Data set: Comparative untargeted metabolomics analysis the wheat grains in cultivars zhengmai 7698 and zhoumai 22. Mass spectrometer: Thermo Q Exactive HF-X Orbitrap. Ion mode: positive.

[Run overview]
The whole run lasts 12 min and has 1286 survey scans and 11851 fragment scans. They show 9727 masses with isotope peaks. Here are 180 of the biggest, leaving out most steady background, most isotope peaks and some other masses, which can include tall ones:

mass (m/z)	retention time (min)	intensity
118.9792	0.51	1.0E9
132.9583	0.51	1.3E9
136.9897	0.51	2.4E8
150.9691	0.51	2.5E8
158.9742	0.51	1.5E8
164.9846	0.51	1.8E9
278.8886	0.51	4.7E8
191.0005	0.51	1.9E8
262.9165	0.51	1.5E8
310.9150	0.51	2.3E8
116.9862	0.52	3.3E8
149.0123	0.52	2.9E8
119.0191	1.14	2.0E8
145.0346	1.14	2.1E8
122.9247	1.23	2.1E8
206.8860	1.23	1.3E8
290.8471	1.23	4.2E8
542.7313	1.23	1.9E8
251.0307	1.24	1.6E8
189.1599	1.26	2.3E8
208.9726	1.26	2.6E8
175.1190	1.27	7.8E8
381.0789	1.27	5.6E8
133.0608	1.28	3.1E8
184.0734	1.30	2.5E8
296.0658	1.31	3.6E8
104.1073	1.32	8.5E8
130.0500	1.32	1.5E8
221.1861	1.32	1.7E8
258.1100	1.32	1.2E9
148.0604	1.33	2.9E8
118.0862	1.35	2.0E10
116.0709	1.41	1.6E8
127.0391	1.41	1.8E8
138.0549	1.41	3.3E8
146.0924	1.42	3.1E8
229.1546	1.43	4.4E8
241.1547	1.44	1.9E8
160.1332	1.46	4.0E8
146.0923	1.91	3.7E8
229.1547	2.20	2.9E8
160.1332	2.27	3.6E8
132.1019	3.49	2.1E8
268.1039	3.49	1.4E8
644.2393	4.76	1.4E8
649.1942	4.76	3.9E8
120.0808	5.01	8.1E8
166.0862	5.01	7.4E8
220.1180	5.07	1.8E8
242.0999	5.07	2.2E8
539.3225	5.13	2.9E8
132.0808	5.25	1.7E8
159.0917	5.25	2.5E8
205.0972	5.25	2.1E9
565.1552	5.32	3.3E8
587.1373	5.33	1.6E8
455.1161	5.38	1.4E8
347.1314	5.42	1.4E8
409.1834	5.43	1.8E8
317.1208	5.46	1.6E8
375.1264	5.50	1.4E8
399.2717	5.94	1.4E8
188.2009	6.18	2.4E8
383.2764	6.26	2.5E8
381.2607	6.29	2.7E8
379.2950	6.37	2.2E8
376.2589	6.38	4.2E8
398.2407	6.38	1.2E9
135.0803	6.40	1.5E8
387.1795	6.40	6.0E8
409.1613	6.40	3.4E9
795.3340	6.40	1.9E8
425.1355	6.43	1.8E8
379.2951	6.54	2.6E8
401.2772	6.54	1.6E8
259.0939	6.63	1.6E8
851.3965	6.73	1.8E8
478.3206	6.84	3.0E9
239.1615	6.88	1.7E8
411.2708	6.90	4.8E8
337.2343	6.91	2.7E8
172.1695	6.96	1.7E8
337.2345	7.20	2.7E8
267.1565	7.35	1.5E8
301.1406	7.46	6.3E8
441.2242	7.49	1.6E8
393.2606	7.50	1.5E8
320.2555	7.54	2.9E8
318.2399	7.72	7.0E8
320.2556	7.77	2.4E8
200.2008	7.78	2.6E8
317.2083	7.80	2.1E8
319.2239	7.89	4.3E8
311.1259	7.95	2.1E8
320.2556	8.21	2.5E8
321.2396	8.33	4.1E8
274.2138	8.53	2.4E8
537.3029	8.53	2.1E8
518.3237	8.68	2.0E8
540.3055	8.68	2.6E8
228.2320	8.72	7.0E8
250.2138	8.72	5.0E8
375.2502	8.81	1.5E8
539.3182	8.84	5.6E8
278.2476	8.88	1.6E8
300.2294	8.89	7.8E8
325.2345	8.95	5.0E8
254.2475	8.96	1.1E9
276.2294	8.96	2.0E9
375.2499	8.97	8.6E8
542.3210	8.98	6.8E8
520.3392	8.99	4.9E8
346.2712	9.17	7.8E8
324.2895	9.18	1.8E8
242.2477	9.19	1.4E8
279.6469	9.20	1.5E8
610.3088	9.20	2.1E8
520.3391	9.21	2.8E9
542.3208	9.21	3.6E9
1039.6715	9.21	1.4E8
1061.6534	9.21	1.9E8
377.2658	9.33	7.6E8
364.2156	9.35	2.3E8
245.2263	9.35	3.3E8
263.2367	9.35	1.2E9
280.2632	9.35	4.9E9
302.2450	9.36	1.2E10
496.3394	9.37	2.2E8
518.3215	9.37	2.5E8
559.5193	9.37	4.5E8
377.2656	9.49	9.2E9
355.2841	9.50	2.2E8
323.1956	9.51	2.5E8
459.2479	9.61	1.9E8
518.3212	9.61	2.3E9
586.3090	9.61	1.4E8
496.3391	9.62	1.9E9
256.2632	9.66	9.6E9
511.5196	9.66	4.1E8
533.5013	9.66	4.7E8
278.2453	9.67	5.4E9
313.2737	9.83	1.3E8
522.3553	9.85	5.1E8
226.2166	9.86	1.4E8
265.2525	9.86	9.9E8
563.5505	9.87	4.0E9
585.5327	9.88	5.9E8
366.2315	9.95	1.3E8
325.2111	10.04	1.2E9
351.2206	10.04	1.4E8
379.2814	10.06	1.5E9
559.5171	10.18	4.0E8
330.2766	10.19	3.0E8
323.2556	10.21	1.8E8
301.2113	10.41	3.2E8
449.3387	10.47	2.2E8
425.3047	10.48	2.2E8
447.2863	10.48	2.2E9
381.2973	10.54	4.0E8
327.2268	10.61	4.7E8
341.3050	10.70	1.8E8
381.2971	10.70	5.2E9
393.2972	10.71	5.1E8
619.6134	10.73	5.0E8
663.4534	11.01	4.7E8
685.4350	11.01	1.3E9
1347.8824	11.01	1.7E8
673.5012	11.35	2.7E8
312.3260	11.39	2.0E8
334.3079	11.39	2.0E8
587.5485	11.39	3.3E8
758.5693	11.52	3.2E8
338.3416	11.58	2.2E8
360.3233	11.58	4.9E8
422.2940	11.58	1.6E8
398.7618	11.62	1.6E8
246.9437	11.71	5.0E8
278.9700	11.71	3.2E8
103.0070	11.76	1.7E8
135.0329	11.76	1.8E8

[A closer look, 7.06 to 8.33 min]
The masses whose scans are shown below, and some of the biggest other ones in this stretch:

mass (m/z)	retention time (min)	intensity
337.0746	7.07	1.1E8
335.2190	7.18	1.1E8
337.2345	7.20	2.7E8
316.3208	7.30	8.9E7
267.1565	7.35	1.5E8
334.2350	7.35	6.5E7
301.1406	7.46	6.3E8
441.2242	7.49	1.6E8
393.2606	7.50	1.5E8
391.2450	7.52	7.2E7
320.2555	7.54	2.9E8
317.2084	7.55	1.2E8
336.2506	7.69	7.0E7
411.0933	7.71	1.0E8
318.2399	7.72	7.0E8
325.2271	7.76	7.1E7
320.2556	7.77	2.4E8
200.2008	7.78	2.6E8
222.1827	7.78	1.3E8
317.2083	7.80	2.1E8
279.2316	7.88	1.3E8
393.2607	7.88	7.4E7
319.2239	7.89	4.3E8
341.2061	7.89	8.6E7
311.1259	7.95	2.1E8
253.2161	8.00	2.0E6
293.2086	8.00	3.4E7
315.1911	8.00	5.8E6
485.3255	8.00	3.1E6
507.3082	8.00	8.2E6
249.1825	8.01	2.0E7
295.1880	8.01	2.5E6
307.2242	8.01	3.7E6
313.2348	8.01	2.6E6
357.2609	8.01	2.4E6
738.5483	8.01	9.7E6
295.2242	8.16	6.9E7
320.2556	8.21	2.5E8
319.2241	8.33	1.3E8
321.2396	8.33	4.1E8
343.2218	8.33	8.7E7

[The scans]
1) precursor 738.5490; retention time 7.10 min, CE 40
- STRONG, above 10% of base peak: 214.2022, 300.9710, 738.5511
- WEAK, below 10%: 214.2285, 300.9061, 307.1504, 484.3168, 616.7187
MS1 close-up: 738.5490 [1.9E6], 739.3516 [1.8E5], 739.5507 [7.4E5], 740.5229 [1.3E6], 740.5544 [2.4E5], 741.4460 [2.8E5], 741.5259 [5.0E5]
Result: Ion formula probably C40H77NNaO9+. This scan alone may not settle the call.

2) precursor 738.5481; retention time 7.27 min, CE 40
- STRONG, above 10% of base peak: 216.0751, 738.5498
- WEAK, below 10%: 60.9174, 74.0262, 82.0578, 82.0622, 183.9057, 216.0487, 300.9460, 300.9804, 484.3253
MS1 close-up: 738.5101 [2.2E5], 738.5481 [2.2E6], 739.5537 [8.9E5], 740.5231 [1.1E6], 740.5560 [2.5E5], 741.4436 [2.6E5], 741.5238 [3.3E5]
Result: Ion formula probably C40H77NNaO9+. This scan alone may not settle the call.

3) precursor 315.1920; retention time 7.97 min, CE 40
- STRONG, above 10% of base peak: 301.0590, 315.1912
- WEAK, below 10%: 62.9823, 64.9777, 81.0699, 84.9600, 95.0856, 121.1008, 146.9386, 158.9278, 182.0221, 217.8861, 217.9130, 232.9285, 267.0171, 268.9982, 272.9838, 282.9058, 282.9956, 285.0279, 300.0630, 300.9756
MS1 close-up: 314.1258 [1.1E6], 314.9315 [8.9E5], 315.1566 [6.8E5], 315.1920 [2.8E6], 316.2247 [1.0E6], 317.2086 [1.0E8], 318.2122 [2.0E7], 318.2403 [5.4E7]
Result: By mass alone: 95.0856 C7H11+, 81.0699 C6H9+. Formula: undetermined. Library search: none.

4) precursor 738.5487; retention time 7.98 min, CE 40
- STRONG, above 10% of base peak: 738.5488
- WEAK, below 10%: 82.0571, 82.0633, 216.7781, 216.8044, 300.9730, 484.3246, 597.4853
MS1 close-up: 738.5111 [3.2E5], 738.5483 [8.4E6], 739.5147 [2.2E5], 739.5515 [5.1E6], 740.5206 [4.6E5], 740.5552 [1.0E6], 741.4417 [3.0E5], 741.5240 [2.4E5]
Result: Ion formula probably C40H77NNaO9+. This ion alone may not settle the call.

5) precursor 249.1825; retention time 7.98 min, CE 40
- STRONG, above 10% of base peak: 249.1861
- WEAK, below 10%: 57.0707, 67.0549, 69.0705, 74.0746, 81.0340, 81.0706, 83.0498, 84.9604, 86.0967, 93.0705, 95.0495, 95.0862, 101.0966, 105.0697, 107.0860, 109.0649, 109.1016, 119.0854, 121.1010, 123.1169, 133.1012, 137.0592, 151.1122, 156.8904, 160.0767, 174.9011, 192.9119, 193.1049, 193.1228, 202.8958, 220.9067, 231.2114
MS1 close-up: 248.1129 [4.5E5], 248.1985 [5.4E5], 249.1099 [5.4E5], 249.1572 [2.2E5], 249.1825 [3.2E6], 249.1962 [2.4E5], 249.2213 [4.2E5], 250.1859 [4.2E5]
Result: By mass alone: 123.1169 C9H15+, 109.1016 C8H13+, 101.0966 C6H13O+, 95.0862 C7H11+, 86.0967 C5H12N+, 83.0498 C5H7O+, 81.0706 C6H9+, 69.0705 C5H9+, 67.0549 C5H7+, 57.0707 C4H9+. Formula: undetermined. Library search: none.

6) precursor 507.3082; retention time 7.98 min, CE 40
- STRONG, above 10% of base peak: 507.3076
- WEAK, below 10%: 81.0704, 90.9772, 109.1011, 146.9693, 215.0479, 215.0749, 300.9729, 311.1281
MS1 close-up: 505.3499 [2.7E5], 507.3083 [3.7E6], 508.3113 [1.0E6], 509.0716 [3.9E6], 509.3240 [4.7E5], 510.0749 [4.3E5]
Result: Composition C30H44NaO5+; not identified further. This ion alone may not settle the call.

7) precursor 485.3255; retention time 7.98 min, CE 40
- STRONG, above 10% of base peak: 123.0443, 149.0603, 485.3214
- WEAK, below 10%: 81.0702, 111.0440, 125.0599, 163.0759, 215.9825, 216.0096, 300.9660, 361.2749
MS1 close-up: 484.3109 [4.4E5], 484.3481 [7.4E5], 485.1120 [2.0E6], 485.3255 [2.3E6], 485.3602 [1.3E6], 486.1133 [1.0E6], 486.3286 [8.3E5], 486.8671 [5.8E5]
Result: Tentative formulas, best first: C30H45O5+ 0.73. Top candidate: [M+H]+ of C30H44O5. If C30H45O5+: fragment formulas: 361.2749 C23H37O3+, 163.0759 C10H11O2+, 149.0603 C9H9O2+, 125.0599 C7H9O2+, 123.0443 C7H7O2+, 111.0440 C6H7O2+, 81.0702 C6H9+. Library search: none. The spectrum may be mixed.

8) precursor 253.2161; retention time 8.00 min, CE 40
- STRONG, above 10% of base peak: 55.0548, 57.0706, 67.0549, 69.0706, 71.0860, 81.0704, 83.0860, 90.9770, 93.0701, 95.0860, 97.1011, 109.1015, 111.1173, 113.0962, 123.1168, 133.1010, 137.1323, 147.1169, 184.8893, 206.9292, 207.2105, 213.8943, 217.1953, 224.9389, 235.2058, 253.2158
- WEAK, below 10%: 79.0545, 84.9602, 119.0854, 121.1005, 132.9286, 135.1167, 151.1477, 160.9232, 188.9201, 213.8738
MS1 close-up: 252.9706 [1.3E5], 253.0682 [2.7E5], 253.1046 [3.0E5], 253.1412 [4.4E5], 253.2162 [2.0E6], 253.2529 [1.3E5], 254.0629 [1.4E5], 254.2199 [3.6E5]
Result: Composition C16H29O2+; not identified further.
Fragment ions:
  55.0548 = C4H7+
  57.0706 = C4H9+
  67.0549 = C5H7+
  69.0706 = C5H9+
  71.0860 = C5H11+
  79.0545 = C6H7+
  81.0704 = C6H9+
  83.0860 = C6H11+
  93.0701 = C7H9+
  95.0860 = C7H11+
  97.1011 = C7H13+
  109.1015 = C8H13+
  111.1173 = C8H15+
  113.0962 = C7H13O+
  119.0854 = C9H11+
  121.1005 = C9H13+
  123.1168 = C9H15+
  133.1010 = C10H13+
  135.1167 = C10H15+
  137.1323 = C10H17+
  151.1477 = C11H19+
  207.2105 = C15H27+ (loss of CH2O2)
  217.1953 = C16H25+ (loss of 2 H2O)
  235.2058 = C16H27O+ (loss of H2O)
  253.2158 = C16H29O2+ precursor

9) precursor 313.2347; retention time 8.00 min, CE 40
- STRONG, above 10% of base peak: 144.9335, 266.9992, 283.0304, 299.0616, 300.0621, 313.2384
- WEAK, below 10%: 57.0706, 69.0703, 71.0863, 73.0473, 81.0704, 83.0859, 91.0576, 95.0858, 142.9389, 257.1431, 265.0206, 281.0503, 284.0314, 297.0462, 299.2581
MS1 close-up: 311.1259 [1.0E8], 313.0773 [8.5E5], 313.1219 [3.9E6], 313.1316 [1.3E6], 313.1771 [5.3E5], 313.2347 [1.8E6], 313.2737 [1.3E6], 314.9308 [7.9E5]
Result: By mass alone: 95.0858 C7H11+, 83.0859 C6H11+, 81.0704 C6H9+, 71.0863 C5H11+, 57.0706 C4H9+. Formula: undetermined. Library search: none. The spectrum may be mixed.

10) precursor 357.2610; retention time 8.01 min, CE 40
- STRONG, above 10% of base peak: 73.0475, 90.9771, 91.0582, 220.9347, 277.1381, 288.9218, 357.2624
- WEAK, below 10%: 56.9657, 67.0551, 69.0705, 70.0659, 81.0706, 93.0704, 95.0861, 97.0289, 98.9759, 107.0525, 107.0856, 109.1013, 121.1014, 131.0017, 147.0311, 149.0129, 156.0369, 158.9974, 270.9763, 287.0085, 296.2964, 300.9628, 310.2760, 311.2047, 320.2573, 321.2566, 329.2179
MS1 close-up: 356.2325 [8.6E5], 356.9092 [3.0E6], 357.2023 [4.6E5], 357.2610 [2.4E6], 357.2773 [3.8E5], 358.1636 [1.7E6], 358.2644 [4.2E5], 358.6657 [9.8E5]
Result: By mass alone: 121.1014 C9H13+, 107.0856 C8H11+, 95.0861 C7H11+, 81.0706 C6H9+, 70.0659 C4H8N+, 67.0551 C5H7+. Formula: undetermined. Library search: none. The spectrum may be mixed.

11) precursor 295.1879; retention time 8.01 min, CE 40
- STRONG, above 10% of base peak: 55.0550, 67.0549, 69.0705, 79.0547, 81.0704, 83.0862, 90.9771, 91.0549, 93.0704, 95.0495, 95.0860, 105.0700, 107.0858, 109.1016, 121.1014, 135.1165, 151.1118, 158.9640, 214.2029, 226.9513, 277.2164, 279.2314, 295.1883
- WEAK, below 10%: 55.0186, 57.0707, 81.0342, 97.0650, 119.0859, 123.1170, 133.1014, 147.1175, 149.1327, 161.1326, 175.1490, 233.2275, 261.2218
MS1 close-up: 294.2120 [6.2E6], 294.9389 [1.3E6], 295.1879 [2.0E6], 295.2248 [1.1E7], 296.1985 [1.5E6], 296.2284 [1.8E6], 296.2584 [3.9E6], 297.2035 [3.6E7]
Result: Ion formula probably C15H28NaO4+. The spectrum may be mixed.
Fragment ions:
  55.0186 = C3H3O+
  55.0550 = C4H7+
  57.0707 = C4H9+
  67.0549 = C5H7+
  69.0705 = C5H9+
  79.0547 = C6H7+
  81.0342 = C5H5O+
  81.0704 = C6H9+
  83.0862 = C6H11+
  91.0549 = C7H7+
  93.0704 = C7H9+
  95.0495 = C6H7O+
  95.0860 = C7H11+
  97.0650 = C6H9O+
  105.0700 = C8H9+
  107.0858 = C8H11+
  109.1016 = C8H13+
  119.0859 = C9H11+
  121.1014 = C9H13+
  123.1170 = C9H15+
  133.1014 = C10H13+
  135.1165 = C10H15+
  147.1175 = C11H15+
  149.1327 = C11H17+
  151.1118 = C10H15O+
  161.1326 = C12H17+
  175.1490 = C13H19+
  295.1883 = C15H28NaO4+ precursor

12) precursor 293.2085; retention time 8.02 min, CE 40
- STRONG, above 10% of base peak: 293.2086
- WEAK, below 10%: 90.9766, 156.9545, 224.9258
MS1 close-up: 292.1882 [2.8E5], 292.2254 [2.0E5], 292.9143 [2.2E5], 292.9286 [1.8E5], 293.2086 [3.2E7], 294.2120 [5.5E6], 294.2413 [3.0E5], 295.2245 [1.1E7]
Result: Ion formula probably C16H30NaO3+. This ion alone may not settle the call.

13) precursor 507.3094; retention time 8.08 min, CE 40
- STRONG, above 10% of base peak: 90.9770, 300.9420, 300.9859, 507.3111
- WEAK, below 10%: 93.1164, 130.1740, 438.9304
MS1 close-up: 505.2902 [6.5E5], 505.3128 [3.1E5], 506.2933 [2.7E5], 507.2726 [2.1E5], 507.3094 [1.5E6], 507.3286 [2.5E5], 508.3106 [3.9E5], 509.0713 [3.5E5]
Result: Ion formula probably C30H44NaO5+. This ion alone may not settle the call.

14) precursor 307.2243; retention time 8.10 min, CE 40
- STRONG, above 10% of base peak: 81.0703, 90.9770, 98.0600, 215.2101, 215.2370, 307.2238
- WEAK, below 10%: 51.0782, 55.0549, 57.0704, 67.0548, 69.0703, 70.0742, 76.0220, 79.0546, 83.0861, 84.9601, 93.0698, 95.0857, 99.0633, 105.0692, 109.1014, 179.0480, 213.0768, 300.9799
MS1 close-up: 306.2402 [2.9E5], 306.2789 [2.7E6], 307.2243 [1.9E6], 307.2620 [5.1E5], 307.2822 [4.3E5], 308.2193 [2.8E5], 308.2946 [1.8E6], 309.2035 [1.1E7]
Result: Ion formula probably C17H32NaO3+.
Fragment ions:
  55.0549 = C4H7+
  57.0704 = C4H9+
  67.0548 = C5H7+
  69.0703 = C5H9+
  79.0546 = C6H7+
  81.0703 = C6H9+
  83.0861 = C6H11+
  93.0698 = C7H9+
  95.0857 = C7H11+
  105.0692 = C8H9+
  109.1014 = C8H13+
  215.2370 = C14H31O+ (loss of C3HNaO2)
  307.2238 = C17H32NaO3+ precursor

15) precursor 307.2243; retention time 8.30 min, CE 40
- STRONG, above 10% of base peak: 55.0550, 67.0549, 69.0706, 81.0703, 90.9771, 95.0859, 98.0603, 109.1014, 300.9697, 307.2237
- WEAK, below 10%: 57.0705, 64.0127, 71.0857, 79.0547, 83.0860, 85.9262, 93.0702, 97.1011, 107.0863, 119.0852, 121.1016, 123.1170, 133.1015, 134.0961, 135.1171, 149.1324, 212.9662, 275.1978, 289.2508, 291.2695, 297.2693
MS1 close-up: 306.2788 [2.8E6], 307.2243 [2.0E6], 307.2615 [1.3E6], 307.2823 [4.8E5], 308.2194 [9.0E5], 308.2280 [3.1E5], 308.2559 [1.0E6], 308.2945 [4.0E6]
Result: By mass alone: 123.1170 C9H15+, 109.1014 C8H13+, 107.0863 C8H11+, 98.0603 C5H8NO+, 97.1011 C7H13+, 95.0859 C7H11+, 93.0702 C7H9+, 83.0860 C6H11+, 81.0703 C6H9+, 79.0547 C6H7+, 71.0857 C5H11+, 69.0706 C5H9+, 67.0549 C5H7+, 57.0705 C4H9+, 55.0550 C4H7+. Formula: undetermined. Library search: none. The spectrum may be mixed.

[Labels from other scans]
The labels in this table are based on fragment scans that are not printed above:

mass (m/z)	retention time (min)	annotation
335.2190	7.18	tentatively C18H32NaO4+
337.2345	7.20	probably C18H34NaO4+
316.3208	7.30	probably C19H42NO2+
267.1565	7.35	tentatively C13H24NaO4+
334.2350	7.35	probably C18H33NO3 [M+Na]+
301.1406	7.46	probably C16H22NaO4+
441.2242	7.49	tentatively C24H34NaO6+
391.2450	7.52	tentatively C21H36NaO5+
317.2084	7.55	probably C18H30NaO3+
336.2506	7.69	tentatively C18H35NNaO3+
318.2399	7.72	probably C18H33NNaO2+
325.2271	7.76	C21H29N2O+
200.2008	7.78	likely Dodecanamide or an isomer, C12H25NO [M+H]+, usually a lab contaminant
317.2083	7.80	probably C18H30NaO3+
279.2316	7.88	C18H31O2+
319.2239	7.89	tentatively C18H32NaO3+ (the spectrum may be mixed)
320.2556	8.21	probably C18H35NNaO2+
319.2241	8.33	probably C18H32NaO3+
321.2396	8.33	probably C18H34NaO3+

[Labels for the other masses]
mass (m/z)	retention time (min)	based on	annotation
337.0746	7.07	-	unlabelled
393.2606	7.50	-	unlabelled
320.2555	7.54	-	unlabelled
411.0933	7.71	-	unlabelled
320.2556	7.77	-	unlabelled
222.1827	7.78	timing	probably [M+Na]+ of the molecule that gives 200.2008 (likely Dodecanamide or an isomer), usually a lab contaminant
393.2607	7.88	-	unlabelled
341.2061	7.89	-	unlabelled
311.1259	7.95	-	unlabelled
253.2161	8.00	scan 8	C16H29O2+
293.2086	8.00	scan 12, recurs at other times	tentatively C16H30NaO3+ (perhaps background, or a peak's tail)
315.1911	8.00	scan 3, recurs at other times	unlabelled (perhaps background, or a peak's tail)
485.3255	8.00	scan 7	unlabelled
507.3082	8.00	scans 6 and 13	probably C30H44NaO5+
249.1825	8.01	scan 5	unlabelled
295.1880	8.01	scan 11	tentatively C15H28NaO4+ (the spectrum may be mixed)
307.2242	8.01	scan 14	tentatively C17H32NaO3+
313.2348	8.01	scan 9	unlabelled
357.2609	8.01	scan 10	unlabelled
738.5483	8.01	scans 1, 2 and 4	tentatively C40H77NNaO9+
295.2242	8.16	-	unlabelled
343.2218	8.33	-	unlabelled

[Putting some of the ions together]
- At 7.78 min, 2 masses probably come from one molecule, likely Dodecanamide or an isomer (C12H25NO), usually a lab contaminant: 200.2008 [M+H]+ and 222.1827 [M+Na]+.